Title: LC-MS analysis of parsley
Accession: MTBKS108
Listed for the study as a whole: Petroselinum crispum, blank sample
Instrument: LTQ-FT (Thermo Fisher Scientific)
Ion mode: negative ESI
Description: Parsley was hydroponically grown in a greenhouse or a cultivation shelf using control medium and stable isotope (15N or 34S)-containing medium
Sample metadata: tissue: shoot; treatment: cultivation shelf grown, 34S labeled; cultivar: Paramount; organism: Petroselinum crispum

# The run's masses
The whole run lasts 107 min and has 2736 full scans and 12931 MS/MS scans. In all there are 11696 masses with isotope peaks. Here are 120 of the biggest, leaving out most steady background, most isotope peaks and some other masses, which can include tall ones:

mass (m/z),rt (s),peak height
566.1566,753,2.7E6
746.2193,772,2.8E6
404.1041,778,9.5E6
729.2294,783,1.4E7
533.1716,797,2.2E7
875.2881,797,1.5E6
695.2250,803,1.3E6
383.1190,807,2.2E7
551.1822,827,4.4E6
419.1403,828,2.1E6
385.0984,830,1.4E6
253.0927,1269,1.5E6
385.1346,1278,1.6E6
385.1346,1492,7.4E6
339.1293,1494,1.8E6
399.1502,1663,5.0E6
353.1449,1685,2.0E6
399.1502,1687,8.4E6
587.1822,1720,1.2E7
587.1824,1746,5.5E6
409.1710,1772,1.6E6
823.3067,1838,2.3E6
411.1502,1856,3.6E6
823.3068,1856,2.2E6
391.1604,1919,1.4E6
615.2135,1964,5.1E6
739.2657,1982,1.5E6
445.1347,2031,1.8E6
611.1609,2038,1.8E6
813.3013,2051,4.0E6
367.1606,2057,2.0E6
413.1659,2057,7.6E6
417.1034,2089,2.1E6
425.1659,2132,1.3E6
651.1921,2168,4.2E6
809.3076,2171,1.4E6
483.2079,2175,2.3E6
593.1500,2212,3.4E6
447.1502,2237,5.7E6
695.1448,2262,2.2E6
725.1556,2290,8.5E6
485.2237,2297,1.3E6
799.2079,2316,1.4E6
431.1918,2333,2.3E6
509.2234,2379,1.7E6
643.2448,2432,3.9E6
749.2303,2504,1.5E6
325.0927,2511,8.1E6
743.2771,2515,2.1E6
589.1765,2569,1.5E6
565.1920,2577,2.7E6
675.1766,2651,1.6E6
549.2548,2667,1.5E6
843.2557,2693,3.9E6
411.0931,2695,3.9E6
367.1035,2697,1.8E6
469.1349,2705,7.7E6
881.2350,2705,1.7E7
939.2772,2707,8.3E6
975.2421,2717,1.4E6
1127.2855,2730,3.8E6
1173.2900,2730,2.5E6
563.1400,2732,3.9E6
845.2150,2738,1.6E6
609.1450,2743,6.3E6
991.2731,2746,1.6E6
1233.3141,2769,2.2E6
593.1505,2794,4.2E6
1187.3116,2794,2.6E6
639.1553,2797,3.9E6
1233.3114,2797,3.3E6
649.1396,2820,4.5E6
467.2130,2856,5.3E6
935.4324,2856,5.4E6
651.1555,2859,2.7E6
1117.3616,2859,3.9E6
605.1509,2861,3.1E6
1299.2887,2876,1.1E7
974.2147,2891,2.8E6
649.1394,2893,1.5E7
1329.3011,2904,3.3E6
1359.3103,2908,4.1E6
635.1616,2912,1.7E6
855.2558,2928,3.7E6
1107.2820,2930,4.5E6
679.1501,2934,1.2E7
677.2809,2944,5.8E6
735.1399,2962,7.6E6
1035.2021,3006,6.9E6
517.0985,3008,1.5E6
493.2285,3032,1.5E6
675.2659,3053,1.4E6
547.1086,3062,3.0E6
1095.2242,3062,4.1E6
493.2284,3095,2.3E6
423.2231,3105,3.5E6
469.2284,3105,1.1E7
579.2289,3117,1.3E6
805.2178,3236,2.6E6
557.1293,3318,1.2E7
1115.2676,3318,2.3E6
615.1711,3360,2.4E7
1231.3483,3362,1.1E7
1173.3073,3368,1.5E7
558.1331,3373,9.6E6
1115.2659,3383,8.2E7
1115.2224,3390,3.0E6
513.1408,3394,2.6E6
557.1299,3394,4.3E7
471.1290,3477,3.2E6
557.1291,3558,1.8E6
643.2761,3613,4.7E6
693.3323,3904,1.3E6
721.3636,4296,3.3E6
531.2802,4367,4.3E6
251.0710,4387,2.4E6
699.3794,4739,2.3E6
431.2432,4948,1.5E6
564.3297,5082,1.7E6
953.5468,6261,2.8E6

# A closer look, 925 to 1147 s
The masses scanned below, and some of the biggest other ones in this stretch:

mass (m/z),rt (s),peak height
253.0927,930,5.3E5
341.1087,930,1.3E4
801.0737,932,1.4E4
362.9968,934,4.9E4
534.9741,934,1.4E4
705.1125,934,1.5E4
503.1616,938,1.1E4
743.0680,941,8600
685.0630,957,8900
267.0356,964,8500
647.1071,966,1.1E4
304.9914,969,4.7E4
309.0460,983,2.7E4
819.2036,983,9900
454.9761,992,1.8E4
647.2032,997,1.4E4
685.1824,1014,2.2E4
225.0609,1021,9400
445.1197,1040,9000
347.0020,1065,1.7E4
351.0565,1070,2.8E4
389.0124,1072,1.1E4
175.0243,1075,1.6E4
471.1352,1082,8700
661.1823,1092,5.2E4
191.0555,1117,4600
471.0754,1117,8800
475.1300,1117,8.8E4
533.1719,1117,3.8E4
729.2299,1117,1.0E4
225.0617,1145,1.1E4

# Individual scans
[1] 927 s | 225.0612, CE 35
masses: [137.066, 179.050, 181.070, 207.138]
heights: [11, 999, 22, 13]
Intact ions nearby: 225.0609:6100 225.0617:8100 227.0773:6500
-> Ion formula C7H13O8-; adduct and structure open. A better scan would help confirm this. Some main peaks are unassigned, so the spectrum may be mixed.

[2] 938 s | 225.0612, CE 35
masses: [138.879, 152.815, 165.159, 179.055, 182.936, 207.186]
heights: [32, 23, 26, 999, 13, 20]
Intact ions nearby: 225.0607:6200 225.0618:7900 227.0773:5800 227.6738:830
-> Ion formula C7H13O8-; adduct and structure open.
Annotated peaks: 179.055 C6H11O6- loss of CH2O2

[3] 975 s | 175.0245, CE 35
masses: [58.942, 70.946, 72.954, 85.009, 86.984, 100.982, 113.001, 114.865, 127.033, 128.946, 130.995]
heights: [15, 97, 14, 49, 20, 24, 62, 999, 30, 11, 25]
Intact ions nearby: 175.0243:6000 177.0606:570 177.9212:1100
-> Best ion formula, uncertain: C6H7O6-. Some main peaks are unassigned, so the spectrum may be mixed.

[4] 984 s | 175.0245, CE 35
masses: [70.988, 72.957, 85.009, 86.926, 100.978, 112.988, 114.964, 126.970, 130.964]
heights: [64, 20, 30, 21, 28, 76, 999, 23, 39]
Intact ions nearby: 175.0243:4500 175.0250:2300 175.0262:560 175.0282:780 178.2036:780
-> Best ion formula, uncertain: C6H7O6-. Some main peaks are unassigned, so the spectrum may be mixed.

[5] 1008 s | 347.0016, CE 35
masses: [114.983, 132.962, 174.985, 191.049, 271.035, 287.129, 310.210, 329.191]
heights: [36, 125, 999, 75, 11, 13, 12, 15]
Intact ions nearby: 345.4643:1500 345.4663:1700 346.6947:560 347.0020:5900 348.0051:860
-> Likely inorganic or metal-containing ion.

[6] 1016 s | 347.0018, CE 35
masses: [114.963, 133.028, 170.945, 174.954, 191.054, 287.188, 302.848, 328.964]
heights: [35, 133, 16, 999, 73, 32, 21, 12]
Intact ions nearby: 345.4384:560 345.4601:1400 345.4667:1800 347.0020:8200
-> Likely inorganic or metal-containing ion. A better scan would help confirm this.

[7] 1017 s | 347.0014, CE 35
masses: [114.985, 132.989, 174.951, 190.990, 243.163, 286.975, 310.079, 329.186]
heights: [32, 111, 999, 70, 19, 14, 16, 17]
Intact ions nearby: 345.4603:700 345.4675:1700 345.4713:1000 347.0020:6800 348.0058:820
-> Likely inorganic or metal-containing ion. A better scan would help confirm this.

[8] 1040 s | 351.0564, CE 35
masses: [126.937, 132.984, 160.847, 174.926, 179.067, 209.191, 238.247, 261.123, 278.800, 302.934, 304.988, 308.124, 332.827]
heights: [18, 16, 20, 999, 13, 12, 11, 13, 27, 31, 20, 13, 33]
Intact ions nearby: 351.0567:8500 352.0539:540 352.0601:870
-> Likely inorganic or metal-containing ion.

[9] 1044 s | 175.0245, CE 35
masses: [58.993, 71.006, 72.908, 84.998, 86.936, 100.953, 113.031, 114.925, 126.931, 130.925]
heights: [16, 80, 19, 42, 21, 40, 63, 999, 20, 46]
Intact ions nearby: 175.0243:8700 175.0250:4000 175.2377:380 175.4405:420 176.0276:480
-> Best ion formula, uncertain: C6H7O6-. Some main peaks are unassigned, so the spectrum may be mixed.

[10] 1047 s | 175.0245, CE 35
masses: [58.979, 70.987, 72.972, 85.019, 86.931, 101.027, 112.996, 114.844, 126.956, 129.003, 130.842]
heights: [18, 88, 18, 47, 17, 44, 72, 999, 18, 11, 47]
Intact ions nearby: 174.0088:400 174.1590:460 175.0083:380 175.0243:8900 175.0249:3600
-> Best ion formula, uncertain: C6H7O6-. Some main peaks are unassigned, so the spectrum may be mixed.

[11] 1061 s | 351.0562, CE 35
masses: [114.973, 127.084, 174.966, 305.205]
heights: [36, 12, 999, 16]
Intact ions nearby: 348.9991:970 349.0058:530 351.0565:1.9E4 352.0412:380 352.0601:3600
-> Likely inorganic or metal-containing ion.

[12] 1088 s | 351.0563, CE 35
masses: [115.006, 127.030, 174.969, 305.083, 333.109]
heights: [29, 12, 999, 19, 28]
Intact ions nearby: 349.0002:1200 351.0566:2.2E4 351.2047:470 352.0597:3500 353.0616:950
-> Likely inorganic or metal-containing ion.

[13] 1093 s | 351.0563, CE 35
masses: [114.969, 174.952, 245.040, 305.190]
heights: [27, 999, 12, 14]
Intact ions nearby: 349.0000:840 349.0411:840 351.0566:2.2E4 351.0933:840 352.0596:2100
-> Likely inorganic or metal-containing ion.

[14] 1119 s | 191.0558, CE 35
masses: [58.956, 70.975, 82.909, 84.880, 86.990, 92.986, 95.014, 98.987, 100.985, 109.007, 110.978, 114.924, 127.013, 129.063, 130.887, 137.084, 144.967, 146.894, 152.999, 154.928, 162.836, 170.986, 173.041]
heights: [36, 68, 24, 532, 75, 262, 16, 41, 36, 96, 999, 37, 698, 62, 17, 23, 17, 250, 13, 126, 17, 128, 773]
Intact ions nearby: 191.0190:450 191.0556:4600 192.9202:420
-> Best ion formula, uncertain: C7H11O6-. Some main peaks are unassigned, so the spectrum may be mixed.

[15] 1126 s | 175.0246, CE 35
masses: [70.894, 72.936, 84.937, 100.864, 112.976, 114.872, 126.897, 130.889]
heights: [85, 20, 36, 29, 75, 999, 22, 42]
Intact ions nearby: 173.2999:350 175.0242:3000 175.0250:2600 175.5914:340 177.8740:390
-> Best ion formula, uncertain: C6H7O6-. A better scan would help confirm this. Some main peaks are unassigned, so the spectrum may be mixed. The spectrum may be mixed.

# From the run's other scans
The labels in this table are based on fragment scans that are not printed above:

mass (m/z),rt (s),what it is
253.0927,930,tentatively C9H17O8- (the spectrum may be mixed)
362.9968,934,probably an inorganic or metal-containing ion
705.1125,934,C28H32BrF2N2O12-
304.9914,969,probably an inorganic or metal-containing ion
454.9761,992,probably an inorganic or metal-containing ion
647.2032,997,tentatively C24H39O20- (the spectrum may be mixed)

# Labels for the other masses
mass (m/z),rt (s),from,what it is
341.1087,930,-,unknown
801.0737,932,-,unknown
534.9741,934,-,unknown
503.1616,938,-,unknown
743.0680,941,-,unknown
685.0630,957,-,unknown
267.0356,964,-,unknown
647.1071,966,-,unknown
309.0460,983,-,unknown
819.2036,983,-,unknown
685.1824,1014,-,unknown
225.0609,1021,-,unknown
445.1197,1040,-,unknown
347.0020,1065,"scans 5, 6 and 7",probably an inorganic or metal-containing ion
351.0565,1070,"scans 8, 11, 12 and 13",probably an inorganic or metal-containing ion
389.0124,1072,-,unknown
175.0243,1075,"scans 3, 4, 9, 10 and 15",tentatively C6H7O6- (the spectrum may be mixed)
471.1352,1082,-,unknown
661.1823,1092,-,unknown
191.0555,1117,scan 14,tentatively C7H11O6- (the spectrum may be mixed)
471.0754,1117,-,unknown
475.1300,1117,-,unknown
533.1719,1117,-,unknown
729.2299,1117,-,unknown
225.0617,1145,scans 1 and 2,probably C7H13O8- (the spectrum may be mixed)